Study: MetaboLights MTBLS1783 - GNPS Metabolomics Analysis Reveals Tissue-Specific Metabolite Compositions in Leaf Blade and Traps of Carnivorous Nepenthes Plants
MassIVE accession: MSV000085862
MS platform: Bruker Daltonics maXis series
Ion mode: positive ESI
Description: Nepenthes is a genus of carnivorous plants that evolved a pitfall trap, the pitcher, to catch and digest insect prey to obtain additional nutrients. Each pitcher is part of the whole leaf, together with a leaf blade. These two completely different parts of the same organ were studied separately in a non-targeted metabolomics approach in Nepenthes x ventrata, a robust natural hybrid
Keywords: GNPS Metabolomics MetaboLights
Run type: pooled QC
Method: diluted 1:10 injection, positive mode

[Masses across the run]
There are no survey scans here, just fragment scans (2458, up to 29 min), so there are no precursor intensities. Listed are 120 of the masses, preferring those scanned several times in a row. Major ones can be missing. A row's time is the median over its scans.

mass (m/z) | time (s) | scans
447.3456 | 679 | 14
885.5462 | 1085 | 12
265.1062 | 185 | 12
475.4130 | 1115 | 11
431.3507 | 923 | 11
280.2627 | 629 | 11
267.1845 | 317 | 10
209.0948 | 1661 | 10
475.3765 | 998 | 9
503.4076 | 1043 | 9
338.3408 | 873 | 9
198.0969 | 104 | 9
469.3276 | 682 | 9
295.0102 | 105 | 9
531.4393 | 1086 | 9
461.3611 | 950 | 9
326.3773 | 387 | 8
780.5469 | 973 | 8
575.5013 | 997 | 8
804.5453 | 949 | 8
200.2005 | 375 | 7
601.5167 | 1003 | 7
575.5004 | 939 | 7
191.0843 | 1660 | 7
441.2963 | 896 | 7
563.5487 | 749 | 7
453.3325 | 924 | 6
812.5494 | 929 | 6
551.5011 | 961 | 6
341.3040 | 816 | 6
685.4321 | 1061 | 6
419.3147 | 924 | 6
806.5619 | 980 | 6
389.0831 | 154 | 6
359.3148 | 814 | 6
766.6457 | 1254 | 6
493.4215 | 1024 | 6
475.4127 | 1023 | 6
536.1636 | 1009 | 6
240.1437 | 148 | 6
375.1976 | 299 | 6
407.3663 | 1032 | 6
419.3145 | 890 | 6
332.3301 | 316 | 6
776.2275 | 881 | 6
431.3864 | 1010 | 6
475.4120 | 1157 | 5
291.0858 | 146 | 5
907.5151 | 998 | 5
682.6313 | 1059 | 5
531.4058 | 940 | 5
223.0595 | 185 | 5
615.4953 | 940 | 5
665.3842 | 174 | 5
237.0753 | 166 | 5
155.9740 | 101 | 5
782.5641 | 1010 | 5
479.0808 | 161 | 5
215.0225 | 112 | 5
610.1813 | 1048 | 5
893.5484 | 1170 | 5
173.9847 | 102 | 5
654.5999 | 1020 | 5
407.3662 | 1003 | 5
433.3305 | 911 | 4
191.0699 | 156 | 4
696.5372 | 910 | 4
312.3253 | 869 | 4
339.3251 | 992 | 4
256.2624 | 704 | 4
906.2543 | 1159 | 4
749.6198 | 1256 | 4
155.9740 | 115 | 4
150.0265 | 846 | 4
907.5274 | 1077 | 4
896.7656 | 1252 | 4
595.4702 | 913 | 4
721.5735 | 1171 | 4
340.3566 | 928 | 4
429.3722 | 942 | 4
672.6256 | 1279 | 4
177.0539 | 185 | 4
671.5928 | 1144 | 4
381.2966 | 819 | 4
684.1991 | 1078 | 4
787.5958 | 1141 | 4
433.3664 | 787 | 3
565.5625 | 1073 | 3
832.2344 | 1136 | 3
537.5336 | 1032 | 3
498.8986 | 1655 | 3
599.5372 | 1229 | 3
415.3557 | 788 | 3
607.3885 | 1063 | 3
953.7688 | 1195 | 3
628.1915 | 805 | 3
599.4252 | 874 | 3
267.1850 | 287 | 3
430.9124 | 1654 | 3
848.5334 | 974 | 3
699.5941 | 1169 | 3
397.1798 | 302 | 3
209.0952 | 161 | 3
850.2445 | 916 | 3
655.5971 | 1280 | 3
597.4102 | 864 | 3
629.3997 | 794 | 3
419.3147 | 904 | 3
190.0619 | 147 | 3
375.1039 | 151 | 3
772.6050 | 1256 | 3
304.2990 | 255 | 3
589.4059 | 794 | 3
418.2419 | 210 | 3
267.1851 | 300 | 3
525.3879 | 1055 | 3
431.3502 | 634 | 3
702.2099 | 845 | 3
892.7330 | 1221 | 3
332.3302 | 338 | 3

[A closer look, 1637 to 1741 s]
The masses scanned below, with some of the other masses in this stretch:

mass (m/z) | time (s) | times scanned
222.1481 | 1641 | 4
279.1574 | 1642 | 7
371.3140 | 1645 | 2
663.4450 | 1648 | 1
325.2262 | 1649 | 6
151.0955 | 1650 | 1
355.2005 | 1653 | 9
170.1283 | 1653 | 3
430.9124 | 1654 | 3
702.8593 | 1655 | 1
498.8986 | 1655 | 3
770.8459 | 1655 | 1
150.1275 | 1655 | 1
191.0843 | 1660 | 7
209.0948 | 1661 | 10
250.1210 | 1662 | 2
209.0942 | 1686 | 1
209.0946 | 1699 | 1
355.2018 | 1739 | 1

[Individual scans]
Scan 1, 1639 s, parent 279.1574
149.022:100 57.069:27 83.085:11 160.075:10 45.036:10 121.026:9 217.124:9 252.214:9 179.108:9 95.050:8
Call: C16H23O4+; most likely C16H22O4 as [M+H]+. No structure assigned. Estimated probability 0.88.
Ranked candidates for C16H22O4 [M+H]+:
- Dibutyl phthalate, CCCCOC(=O)c1ccccc1C(=O)OCCCC 29%
- O=C1CCC2(CC1)OOC1(O2)C2CC3CC(C2)CC1C3 17%
- Diisobutyl phthalate, CC(C)COC(=O)c1ccccc1C(=O)OCC(C)C 7%
- none of these 47%
Annotated peaks:
- 83.085: C6H11+ loss of C10H12O4
- 95.050: C6H7O+ loss of C10H16O3
- 149.022: C8H5O3+ loss of C8H18O

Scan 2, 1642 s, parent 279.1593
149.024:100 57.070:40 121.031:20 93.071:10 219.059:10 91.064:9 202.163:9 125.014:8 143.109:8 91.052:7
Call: C16H23O4+; most likely C16H22O4 as [M+H]+. No structure assigned. Estimated probability 0.89. Class: Benzene and substituted derivatives.
Ranked candidates for C16H22O4 [M+H]+:
- Dibutyl phthalate, CCCCOC(=O)c1ccccc1C(=O)OCCCC 29%
- O=C1CCC2(CC1)OOC1(O2)C2CC3CC(C2)CC1C3 10%
- Diisobutyl phthalate, CC(C)COC(=O)c1ccccc1C(=O)OCC(C)C 4%
- none of these 57%
Annotated peaks:
- 57.070: C4H9+
- 149.024: C8H5O3+ loss of C8H18O

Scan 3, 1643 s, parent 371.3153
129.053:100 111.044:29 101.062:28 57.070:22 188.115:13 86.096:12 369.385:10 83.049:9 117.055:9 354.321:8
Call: By mass alone: 117.055 C5H9O3+, 86.096 C5H12N+, 57.070 C4H9+.

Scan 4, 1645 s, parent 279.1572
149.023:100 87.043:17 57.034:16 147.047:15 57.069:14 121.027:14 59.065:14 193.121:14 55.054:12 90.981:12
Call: C16H23O4+; most likely C16H22O4 as [M+H]+. No structure assigned. Estimated probability 0.89. Class: Benzene and substituted derivatives.
Ranked candidates for C16H22O4 [M+H]+:
- Dibutyl phthalate, CCCCOC(=O)c1ccccc1C(=O)OCCCC 26%
- Diisobutyl phthalate, CC(C)COC(=O)c1ccccc1C(=O)OCC(C)C 7%
- Octyl hydrogen phthalate, CCCCCCCCOC(=O)c1ccccc1C(=O)O 4%
- Butyl isobutyl phthalate, CCCCOC(=O)c1ccccc1C(=O)OCC(C)C 4%
- 2-Methyl butyl propyl phthalate, CCCOC(=O)c1ccccc1C(=O)OCC(C)CC 3%
- none of these 56%
Annotated peaks:
- 55.054: C4H7+
- 57.034: C3H5O+
- 57.069: C4H9+
- 121.027: C7H5O2+ loss of C9H18O2
- 149.023: C8H5O3+ loss of C8H18O
- 193.121: C12H17O2+ loss of C4H6O2

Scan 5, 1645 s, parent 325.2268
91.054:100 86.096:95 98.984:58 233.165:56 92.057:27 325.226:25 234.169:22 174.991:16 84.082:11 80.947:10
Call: Likely Denatonium, CC[N+](CC)(CC(=O)Nc1c(C)cccc1C)Cc1ccccc1 (C21H29N2O, [M]+). This scan alone may not settle the call. Estimated probability 0.83.
Ranked candidates for C21H29N2O [M]+:
- Denatonium, CC[N+](CC)(CC(=O)Nc1c(C)cccc1C)Cc1ccccc1 83%
- none of these 17%
Annotated peaks:
- 86.096: C5H12N+
- 91.054: C7H7+ benzyl/tropylium
- 233.165: C14H21N2O+ loss of C7H8
- 325.226: C21H29N2O+ (precursor)

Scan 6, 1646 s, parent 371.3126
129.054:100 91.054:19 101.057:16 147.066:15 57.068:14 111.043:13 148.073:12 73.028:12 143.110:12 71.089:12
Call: Ion formula C22H43O4+; adduct and structure open. This scan alone may not settle the call. Estimated probability 0.96.
Annotated peaks:
- 73.028: C3H5O2+
- 91.054: C7H7+
- 129.054: C6H9O3+

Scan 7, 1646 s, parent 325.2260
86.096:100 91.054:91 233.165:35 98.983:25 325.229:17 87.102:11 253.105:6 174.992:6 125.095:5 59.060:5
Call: Likely Denatonium, CC[N+](CC)(CC(=O)Nc1c(C)cccc1C)Cc1ccccc1 (C21H29N2O, [M]+). Estimated probability 0.88. Class: Carboxylic acids and derivatives.
Ranked candidates for C21H29N2O [M]+:
- Denatonium, CC[N+](CC)(CC(=O)Nc1c(C)cccc1C)Cc1ccccc1 88%
- none of these 12%
Annotated peaks:
- 59.060: C2H7N2+
- 86.096: C5H12N+
- 91.054: C7H7+ benzyl/tropylium
- 125.095: C8H13O+
- 233.165: C14H21N2O+ loss of C7H8
- 325.229: C21H29N2O+ (precursor)

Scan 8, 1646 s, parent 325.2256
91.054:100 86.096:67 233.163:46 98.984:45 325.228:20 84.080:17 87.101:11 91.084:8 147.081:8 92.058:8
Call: Likely Denatonium, CC[N+](CC)(CC(=O)Nc1c(C)cccc1C)Cc1ccccc1 (C21H29N2O, [M]+). Estimated probability 0.84. Class: Carboxylic acids and derivatives. This scan alone may not settle the call.
Ranked candidates for C21H29N2O [M]+:
- Denatonium, CC[N+](CC)(CC(=O)Nc1c(C)cccc1C)Cc1ccccc1 84%
- none of these 16%
Annotated peaks:
- 84.080: C5H10N+
- 86.096: C5H12N+
- 91.054: C7H7+ benzyl/tropylium
- 325.228: C21H29N2O+ (precursor)

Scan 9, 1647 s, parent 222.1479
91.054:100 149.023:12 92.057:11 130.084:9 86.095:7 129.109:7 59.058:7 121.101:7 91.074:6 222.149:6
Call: Tentative composition C13H20NO2+. Estimated probability 0.57.
Annotated peaks:
- 91.054: C7H7+ loss of C6H13NO2
- 91.074: C4H11O2+ loss of C9H9N
- 121.101: C9H13+ loss of C4H7NO2
- 222.149: C13H20NO2+ (precursor)

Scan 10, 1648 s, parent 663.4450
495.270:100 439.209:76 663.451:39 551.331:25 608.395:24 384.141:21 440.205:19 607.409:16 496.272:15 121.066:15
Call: Unassigned.

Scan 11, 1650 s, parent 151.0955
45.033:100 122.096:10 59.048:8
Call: Tentative composition C6H15O4+. Estimated probability 0.80.
Annotated peaks:
- 45.033: C2H5O+ loss of C4H10O3

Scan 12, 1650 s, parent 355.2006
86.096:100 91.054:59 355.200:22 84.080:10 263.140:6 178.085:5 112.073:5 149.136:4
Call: Ranked ion formulas (unconfirmed): C21H27N2O3+, score 0.63. The first would be C21H26N2O3 as [M+H]+. Under C21H27N2O3+: peaks explained: 263.140 C14H19N2O3+, 91.054 C7H7+, 86.096 C5H12N+, 84.080 C5H10N+.

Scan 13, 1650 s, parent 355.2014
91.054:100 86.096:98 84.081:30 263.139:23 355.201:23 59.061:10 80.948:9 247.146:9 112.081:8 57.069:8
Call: By mass alone: 91.054 C7H7+, 86.096 C5H12N+, 84.081 C5H10N+, 59.061 C2H7N2+, 57.069 C4H9+.

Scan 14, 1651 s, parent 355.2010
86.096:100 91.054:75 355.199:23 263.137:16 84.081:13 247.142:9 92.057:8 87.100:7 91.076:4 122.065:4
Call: Ranked ion formulas (unconfirmed): C21H27N2O3+, score 0.88. The first would be C21H26N2O3 as [M+H]+. Under C21H27N2O3+: fragments: 263.137 C14H19N2O3+, 91.076 C4H11O2+, 91.054 C7H7+, 86.096 C5H12N+, 84.081 C5H10N+.

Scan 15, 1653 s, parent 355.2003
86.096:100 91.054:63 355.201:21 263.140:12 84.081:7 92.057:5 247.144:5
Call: Ranked ion formulas (unconfirmed): C21H27N2O3+, score 0.81. The first would be C21H26N2O3 as [M+H]+. Under C21H27N2O3+: fragment formulas: 263.140 C14H19N2O3+, 247.144 C14H19N2O2+, 91.054 C7H7+, 86.096 C5H12N+, 84.081 C5H10N+.

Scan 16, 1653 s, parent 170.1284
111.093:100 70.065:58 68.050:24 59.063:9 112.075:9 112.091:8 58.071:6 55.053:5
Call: C8H16N3O+; most likely C8H15N3O as [M+H]+. No structure assigned. Estimated probability 0.82.
Annotated peaks:
- 55.053: C4H7+ loss of C4H9N3O
- 68.050: C4H6N+ loss of C4H10N2O
- 70.065: C4H8N+ loss of C4H8N2O
- 111.093: C6H11N2+ loss of C2H5NO
- 112.075: C6H10NO+ loss of C2H6N2

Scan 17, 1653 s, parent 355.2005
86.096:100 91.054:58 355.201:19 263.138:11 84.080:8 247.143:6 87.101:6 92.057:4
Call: Ranked ion formulas (unconfirmed): C21H27N2O3+, score 0.82. The first would be C21H26N2O3 as [M+H]+. Under C21H27N2O3+: peaks explained: 263.138 C14H19N2O3+, 247.143 C14H19N2O2+, 91.054 C7H7+, 86.096 C5H12N+, 84.080 C5H10N+.

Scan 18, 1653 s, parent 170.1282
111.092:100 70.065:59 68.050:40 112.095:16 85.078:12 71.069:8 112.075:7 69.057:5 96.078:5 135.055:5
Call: C8H16N3O+; most likely C8H15N3O as [M+H]+. No structure assigned. Estimated probability 0.81.
Annotated peaks:
- 68.050: C4H6N+ loss of C4H10N2O
- 70.065: C4H8N+ loss of C4H8N2O
- 111.092: C6H11N2+ loss of C2H5NO
- 112.075: C6H10NO+ loss of C2H6N2

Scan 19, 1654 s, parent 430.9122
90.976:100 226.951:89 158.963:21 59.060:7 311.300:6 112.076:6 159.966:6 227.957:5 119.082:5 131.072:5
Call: Likely salt cluster ion. Estimated probability 0.80.

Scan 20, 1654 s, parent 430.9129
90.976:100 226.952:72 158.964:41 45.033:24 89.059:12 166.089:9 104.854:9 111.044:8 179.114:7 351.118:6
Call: Likely salt cluster ion. Estimated probability 0.84.

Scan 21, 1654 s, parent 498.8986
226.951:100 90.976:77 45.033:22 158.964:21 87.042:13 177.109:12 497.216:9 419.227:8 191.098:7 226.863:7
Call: Likely salt cluster ion. This scan alone may not settle the call. Estimated probability 0.94.

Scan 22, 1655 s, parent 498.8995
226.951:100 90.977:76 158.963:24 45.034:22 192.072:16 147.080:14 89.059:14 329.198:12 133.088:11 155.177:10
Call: Likely salt cluster ion. This scan alone may not settle the call. Estimated probability 0.94.

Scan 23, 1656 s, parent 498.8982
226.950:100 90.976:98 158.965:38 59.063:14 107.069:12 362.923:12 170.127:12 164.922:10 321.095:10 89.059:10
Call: Likely salt cluster ion. Estimated probability 0.96.

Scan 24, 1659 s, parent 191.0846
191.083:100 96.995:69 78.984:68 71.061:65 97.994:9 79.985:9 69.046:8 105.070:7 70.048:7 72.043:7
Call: By mass alone: 71.061 C3H7N2+.

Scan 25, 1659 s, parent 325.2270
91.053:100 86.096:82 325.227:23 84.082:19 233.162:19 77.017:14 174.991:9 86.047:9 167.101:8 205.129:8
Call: Likely Denatonium, CC[N+](CC)(CC(=O)Nc1c(C)cccc1C)Cc1ccccc1 (C21H29N2O, [M]+). Estimated probability 0.84. Class: Carboxylic acids and derivatives. This scan alone may not settle the call.
Ranked candidates for C21H29N2O [M]+:
- Denatonium, CC[N+](CC)(CC(=O)Nc1c(C)cccc1C)Cc1ccccc1 84%
- none of these 16%
Annotated peaks:
- 86.096: C5H12N+
- 91.053: C7H7+ benzyl/tropylium
- 325.227: C21H29N2O+ (precursor)

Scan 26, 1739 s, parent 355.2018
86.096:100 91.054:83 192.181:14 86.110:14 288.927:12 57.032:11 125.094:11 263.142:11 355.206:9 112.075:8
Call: Tentative composition C21H27N2O3+. This scan alone may not settle the call. Estimated probability 0.72.
Annotated peaks:
- 57.032: C3H5O+
- 86.096: C5H12N+
- 91.054: C7H7+
- 112.075: C6H10NO+
- 263.142: C19H19O+ loss of C2H8N2O2

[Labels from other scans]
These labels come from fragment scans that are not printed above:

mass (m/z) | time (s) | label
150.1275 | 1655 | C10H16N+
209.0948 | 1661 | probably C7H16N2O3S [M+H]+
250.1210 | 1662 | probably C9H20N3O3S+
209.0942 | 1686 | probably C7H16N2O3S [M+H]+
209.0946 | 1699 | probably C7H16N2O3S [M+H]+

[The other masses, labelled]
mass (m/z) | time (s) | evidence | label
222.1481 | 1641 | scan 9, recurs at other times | tentatively C13H20NO2+ (perhaps background, or a peak's tail)
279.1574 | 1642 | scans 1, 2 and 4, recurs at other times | probably C16H22O4 [M+H]+ (perhaps background, or a peak's tail)
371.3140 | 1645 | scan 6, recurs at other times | probably C22H43O4+ (perhaps background, or a peak's tail)
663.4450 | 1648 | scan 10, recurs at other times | unassigned (perhaps background, or a peak's tail)
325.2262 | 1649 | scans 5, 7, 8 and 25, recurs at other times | likely Denatonium, C21H29N2O [M]+, usually a lab contaminant (perhaps background, or a peak's tail)
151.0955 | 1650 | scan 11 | tentatively C6H15O4+
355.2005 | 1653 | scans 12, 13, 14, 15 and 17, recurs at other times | unassigned (perhaps background, or a peak's tail)
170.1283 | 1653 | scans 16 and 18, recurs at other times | probably C8H15N3O [M+H]+ (perhaps background, or a peak's tail)
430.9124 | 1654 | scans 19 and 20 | probably a salt cluster ion
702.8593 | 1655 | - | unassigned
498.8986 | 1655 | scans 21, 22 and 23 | probably a salt cluster ion
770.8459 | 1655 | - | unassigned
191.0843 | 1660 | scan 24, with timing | probably [M+H-H2O]+ of the molecule that gives 209.0948 (C7H16N2O3S)
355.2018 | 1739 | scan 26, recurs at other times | tentatively C21H27N2O3+ (perhaps background, or a peak's tail)

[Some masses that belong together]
- At 1661 s, 2 masses probably come from one molecule, C7H16N2O3S: 209.0948 [M+H]+ and 191.0843 [M+H-H2O]+.